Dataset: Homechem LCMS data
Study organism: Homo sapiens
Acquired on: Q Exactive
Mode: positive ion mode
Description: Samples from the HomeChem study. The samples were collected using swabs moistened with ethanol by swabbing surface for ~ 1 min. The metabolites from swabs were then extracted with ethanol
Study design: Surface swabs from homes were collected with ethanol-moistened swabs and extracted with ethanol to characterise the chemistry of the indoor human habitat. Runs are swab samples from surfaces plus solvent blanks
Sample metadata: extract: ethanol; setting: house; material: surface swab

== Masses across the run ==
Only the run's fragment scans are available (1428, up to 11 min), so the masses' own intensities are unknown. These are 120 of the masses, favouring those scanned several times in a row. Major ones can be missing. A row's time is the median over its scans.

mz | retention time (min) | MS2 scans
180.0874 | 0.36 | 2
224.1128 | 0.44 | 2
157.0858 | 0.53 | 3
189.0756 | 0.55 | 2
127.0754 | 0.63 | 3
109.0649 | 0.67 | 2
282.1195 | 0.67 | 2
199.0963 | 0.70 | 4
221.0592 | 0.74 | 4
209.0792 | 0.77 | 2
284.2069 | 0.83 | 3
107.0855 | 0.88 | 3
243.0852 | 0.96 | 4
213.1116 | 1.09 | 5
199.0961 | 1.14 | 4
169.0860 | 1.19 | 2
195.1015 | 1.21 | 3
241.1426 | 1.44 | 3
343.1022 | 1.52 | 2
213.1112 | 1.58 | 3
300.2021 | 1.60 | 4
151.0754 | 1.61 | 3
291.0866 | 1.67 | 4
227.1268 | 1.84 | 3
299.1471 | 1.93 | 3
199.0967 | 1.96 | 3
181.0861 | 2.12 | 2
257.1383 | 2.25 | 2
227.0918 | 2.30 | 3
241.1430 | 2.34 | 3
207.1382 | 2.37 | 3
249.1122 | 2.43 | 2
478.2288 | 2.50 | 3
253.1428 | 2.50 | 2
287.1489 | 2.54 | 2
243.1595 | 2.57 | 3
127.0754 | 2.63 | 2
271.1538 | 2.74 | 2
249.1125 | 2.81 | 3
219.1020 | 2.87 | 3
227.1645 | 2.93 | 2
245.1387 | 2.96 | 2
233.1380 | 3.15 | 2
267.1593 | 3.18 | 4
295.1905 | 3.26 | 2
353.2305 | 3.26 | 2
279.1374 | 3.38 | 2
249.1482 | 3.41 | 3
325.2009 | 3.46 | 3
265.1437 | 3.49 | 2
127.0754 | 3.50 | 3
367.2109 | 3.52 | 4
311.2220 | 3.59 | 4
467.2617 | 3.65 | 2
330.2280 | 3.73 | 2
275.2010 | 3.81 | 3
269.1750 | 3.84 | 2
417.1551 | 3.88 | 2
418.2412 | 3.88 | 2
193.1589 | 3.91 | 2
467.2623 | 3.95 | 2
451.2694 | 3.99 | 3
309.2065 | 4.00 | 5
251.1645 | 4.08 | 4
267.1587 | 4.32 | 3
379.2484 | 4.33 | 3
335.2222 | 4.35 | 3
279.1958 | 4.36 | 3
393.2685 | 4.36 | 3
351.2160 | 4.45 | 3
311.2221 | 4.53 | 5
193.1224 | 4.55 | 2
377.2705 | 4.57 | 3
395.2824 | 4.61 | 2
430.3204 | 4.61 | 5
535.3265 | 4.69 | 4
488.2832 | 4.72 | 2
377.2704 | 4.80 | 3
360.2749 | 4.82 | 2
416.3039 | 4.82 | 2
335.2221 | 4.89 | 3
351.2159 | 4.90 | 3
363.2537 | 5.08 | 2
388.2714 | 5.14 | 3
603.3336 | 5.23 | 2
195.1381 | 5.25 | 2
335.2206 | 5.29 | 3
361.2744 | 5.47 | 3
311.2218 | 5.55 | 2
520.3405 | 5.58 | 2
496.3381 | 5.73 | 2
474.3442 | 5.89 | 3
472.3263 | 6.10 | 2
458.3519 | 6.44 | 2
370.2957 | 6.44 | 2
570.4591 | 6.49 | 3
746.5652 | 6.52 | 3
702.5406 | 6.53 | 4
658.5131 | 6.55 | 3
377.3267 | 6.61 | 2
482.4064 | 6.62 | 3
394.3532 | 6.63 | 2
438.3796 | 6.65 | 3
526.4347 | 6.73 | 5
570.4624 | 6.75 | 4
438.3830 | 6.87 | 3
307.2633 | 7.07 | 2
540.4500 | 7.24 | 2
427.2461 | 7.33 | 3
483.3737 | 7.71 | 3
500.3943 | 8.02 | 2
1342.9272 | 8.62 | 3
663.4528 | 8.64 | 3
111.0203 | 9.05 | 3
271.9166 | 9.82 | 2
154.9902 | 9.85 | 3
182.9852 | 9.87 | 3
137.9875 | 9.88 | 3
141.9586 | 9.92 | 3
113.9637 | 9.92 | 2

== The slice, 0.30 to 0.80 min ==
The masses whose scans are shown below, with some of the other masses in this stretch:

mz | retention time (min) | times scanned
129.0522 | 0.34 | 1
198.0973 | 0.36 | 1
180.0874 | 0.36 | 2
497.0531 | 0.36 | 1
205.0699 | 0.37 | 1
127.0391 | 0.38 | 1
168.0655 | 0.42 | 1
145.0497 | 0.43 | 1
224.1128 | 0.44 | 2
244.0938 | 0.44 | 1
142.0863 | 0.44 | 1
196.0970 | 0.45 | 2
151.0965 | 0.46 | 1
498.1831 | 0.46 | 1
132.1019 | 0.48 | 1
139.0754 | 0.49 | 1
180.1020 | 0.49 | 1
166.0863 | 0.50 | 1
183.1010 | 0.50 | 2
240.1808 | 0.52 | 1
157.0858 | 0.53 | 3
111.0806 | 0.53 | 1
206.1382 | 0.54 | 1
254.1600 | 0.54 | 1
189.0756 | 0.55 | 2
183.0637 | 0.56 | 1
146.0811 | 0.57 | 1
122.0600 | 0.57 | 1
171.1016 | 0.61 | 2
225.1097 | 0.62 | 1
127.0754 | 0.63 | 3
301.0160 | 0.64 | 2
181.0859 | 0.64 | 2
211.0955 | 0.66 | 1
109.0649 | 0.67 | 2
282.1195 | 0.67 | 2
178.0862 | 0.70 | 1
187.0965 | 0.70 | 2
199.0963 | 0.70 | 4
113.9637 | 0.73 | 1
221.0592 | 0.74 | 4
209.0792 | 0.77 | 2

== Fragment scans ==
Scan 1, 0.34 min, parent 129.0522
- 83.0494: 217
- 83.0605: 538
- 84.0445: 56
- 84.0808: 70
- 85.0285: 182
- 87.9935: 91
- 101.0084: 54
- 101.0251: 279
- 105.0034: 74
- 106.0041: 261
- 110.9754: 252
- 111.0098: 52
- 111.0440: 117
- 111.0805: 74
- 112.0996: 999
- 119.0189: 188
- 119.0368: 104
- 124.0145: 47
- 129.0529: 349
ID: Low-mass fragments fit 85.0285 C4H5O2+, 84.0445 C4H6NO+, 83.0605 C4H7N2+. Formula: undetermined. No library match.

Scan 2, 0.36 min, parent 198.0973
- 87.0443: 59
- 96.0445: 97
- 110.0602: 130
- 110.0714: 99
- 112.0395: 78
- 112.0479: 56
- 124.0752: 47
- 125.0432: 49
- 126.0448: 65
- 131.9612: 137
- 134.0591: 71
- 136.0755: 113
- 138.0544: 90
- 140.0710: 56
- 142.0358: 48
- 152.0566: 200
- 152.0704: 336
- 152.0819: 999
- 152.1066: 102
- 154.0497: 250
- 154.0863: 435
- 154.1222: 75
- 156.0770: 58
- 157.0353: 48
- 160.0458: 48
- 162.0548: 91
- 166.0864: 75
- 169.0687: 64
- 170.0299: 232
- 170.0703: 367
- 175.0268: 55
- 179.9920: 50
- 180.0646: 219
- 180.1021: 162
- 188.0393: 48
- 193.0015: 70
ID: Low-mass fragments fit 156.0770 C6H10N3O2+, 152.0819 C7H10N3O+, 110.0714 C5H8N3+. Formula: undetermined. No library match.

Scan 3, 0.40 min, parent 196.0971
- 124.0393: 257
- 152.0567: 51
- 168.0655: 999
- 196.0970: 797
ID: Losses from the precursor: C2H4 to 168.0655. Fragment formulas: 168.0655 C8H10NO3+, 124.0393 C6H6NO2+. Likely formula C10H14NO3 ([M]+, ion C10H14NO3+). (p = 0.84).
Chance of each structure for C10H14NO3 [M]+: CCOC(=O)c1ccc[n+](CCO)c1 (in silico) (17%) | CCOC(=O)c1cc[n+](CCO)cc1 (in silico) (4%) | not listed (79%)

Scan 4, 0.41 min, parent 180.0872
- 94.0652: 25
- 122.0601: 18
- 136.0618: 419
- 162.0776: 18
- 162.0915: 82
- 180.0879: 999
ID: Ion formula probably C7H10N5O+. (p = 0.61).
Chance of each structure for C7H9N5O [M+H]+: 2-(6-aminopurin-9-yl)ethanol, Nc1ncnc2c1ncn2CCO (29%) | 2-(6-imino-7H-purin-1-yl)ethanol, N=c1c2[nH]cnc2ncn1CCO (11%) | not listed (60%)

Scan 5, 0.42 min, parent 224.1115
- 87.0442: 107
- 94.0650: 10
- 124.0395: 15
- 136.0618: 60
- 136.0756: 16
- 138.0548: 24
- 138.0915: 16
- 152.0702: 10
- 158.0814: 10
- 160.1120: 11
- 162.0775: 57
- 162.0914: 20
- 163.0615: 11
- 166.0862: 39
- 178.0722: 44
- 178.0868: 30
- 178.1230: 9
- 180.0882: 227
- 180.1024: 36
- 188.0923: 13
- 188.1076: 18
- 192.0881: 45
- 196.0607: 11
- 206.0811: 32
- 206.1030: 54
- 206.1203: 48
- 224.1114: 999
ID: Low-mass fragments fit 138.0915 C8H12NO+, 136.0756 C8H10NO+, 87.0442 C4H7O2+. Formula: undetermined. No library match.

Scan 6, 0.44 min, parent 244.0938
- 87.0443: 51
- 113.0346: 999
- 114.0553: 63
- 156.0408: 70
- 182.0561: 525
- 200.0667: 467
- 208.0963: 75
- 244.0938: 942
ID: Ion formula probably C9H14N3O5+. A better scan would help confirm this. (p = 0.67)

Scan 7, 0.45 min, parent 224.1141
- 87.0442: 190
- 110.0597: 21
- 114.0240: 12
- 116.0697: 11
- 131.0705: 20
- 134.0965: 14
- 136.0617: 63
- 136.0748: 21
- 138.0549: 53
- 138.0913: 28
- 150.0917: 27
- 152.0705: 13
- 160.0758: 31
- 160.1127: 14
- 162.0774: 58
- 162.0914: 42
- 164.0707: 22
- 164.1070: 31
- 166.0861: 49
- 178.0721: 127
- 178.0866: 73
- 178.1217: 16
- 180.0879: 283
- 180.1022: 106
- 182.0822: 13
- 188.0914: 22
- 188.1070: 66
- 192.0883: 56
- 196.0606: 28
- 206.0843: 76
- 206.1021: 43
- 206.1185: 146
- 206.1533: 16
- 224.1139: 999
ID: Losses from the precursor: CH4O to 192.0883, C2H6O to 178.0721. Ion formula probably C9H14N5O2+. A better scan would help confirm this. (p = 0.73)

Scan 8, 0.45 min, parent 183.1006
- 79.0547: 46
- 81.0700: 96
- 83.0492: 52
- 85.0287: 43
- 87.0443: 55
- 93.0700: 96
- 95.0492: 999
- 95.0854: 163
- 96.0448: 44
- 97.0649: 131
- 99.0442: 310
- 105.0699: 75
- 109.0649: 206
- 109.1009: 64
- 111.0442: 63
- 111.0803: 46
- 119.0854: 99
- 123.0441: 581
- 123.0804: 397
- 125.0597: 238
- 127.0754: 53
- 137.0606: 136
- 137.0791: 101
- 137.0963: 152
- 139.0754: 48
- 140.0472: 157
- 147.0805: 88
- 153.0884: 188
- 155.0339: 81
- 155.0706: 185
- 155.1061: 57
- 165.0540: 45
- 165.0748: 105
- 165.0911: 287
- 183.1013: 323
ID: Losses from the precursor: H2O to 165.0911. Low-mass fragments fit 125.0597 C7H9O2+, 123.0441 C7H7O2+, 109.0649 C7H9O+, 99.0442 C5H7O2+, 95.0492 C6H7O+. Formula: undetermined. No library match.

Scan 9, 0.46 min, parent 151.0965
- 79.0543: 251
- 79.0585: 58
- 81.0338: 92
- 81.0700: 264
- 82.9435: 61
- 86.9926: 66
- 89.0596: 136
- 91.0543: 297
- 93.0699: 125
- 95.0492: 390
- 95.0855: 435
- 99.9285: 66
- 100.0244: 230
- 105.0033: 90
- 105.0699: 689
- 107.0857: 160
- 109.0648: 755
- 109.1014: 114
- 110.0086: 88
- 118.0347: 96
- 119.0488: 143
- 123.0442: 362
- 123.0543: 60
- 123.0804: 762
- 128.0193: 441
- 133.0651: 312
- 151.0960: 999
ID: Ion formula probably C6H15O4+.

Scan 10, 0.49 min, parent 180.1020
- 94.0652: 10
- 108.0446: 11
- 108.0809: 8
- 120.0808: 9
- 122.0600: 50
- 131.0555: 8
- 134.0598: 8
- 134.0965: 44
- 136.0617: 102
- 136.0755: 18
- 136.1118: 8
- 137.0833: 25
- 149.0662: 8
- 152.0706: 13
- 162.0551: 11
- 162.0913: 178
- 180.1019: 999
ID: Losses from the precursor: H2O to 162.0913, CH2O2 to 134.0965. Likely formula C10H13NO2 ([M+H]+, ion C10H14NO2+). (p = 0.76).
Chance of each structure for C10H13NO2 [M+H]+: Maltoxazine, O=C1CCC2=C1N1CCCC1OC2 (6%) | CC(O)=C1CC(=O)C2=C1CCCN2 (4%) | not listed (90%)

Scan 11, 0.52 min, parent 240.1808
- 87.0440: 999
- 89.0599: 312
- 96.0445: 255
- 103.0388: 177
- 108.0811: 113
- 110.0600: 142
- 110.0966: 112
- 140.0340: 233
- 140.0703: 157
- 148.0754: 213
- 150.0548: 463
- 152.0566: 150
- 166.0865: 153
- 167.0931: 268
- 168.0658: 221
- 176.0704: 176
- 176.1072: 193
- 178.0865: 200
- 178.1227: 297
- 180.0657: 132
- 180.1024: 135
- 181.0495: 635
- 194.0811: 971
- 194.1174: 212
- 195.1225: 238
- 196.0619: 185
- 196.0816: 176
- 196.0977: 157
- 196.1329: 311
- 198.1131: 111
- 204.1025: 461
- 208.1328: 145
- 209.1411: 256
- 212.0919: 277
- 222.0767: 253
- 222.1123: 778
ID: Losses from the precursor: C2H7N to 195.1225. Ion formula C10H26NO5+; adduct and structure open. A better scan would help confirm this.

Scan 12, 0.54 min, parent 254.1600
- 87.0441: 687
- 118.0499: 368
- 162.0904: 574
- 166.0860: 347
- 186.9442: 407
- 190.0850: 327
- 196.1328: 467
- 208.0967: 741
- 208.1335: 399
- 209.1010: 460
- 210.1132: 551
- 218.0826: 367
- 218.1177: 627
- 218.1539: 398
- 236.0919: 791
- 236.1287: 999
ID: Losses from the precursor: C2H7N to 209.1010. Ion formula probably C10H24NO6+. This ion alone may not settle the call.

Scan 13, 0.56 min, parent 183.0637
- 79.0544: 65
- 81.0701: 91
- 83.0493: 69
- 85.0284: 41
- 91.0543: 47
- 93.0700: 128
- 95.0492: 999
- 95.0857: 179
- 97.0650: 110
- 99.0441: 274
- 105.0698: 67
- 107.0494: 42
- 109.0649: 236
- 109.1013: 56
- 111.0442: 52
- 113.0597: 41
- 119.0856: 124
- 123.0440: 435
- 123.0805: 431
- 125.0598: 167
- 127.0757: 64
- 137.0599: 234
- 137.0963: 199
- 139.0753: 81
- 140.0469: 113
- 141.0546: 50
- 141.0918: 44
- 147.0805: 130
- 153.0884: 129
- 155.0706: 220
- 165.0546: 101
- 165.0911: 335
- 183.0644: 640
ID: Low-mass fragments fit 155.0706 C8H11O3+, 123.0440 C7H7O2+, 109.0649 C7H9O+, 99.0441 C5H7O2+, 95.0492 C6H7O+. Formula: undetermined. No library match.

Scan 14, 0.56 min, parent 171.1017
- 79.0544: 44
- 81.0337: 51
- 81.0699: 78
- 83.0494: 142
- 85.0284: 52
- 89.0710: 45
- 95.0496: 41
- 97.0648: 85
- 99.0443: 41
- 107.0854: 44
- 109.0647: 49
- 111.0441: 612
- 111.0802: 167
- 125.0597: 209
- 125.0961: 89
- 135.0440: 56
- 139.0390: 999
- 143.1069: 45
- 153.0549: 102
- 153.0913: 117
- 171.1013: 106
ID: Losses from the precursor: H2O to 153.0913, C2H6O to 125.0597, C2H4O2 to 111.0802. Assigned product ions: 125.0597 C7H9O2+, 111.0802 C7H11O+, 111.0441 C6H7O2+, 83.0494 C5H7O+. Likely formula C9H14O3 ([M+H]+, ion C9H15O3+). (p = 0.81)

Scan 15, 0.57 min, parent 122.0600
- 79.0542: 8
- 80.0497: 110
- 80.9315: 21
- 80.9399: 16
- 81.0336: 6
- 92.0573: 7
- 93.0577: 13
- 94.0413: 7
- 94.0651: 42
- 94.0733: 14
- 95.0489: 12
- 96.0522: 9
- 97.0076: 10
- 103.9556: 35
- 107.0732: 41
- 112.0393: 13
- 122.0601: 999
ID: Losses from the precursor: HCN to 95.0489, CO to 94.0651, C2H2O to 80.0497. Fragments: 95.0489 C6H7O+, 94.0651 C6H8N+, 80.0497 C5H6N+. Likely formula C7H7NO ([M+H]+, ion C7H8NO+). (p = 0.88).
Chance of each structure for C7H7NO [M+H]+: 2-Acetylpyridine, CC(=O)c1ccccn1 (19%) | 3-acetylpyridine, CC(=O)c1cccnc1 (8%) | 4-Acetylpyridine, CC(=O)c1ccncc1 (7%) | 3,3a-dihydro-1H-cyclopenta[b]pyrrol-2-one, O=C1CC2C=CC=C2N1 (4%) | not listed (62%)

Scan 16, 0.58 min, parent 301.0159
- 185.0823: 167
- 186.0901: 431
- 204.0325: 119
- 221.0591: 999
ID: Losses from the precursor: SO3 to 221.0591. Formula candidates: C10H10ClN4O3S+ 0.40. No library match.

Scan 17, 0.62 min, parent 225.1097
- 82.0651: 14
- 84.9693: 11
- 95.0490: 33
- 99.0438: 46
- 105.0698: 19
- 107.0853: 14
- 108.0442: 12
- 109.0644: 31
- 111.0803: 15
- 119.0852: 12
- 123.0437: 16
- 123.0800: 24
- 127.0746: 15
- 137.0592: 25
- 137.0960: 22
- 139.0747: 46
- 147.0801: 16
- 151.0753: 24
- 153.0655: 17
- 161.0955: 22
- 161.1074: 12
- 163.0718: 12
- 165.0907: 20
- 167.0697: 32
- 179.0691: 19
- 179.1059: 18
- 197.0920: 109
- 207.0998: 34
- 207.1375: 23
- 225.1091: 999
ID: Losses from the precursor: H2O to 207.0998. Likely formula C10H18O4 ([M+Na]+, ion C10H18NaO4+). A better scan would help confirm this. (p = 0.72)

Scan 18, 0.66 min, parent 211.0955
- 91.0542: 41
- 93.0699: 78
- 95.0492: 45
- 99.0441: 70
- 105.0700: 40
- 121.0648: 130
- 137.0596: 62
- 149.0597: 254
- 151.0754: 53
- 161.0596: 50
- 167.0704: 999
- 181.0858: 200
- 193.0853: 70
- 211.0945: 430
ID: Losses from the precursor: CH2O to 181.0858. Low-mass fragments fit 121.0648 C8H9O+, 99.0441 C5H7O2+, 93.0699 C7H9+. Formula: undetermined. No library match.

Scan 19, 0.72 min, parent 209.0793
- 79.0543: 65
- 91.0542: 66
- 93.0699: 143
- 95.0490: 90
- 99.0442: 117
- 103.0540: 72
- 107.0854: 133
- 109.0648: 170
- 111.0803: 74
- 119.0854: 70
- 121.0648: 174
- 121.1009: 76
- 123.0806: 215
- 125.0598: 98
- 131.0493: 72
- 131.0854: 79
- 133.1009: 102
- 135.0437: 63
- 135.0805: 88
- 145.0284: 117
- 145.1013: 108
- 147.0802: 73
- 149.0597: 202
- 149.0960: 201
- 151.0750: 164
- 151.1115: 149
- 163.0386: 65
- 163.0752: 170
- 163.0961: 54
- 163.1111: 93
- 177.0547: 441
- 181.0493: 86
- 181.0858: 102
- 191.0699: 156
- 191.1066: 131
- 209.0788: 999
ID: Losses from the precursor: H2O to 191.0699. Likely formula C9H14O4 ([M+Na]+, ion C9H14NaO4+). This ion alone may not settle the call. (p = 0.77)

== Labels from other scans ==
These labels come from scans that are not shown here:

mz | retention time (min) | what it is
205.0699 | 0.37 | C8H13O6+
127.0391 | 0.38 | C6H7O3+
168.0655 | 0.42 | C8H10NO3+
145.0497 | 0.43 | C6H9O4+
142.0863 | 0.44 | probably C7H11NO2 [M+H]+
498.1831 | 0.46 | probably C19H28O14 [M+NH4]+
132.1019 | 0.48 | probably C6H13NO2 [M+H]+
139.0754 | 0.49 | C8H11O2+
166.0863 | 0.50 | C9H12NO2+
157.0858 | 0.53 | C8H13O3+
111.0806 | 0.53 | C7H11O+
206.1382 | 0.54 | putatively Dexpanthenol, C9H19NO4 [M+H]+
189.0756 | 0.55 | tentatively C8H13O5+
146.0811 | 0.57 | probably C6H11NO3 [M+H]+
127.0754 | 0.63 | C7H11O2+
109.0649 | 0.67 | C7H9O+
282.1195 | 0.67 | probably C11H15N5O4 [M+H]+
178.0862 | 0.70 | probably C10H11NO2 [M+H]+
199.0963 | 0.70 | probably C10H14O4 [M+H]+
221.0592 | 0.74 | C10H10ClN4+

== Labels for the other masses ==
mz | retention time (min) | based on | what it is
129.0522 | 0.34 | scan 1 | unknown
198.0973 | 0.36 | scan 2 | unknown
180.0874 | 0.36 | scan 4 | tentatively C7H10N5O+
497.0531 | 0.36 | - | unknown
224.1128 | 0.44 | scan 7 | tentatively C9H14N5O2+
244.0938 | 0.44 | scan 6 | tentatively C9H14N3O5+
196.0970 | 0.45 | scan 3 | probably C10H14NO3 [M]+
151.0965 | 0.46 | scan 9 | tentatively C6H15O4+
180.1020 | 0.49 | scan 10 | probably C10H13NO2 [M+H]+
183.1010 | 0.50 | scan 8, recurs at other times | unknown (perhaps background, or a peak's tail)
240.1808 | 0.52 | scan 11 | probably C10H26NO5+
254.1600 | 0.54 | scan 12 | tentatively C10H24NO6+
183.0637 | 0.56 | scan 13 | unknown
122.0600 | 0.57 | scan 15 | probably C7H7NO [M+H]+
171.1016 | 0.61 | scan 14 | probably C9H14O3 [M+H]+
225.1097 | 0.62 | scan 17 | probably C10H18O4 [M+Na]+
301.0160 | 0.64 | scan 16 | unknown
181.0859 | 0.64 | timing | probably [M+H-H2O]+ of the molecule that gives 199.0963 (C10H14O4)
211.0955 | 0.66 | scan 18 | unknown
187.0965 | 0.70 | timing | probably [M+H]+ of the molecule that gives 209.0792 (C9H14O4)
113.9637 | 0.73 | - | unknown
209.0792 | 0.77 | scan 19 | probably C9H14O4 [M+Na]+

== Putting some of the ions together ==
- At 0.70 min, 2 masses probably come from one molecule, C10H14O4: 199.0963 [M+H]+ and 181.0859 [M+H-H2O]+.
- At 0.77 min, 2 masses probably come from one molecule, C9H14O4: 209.0792 [M+Na]+ and 187.0965 [M+H]+.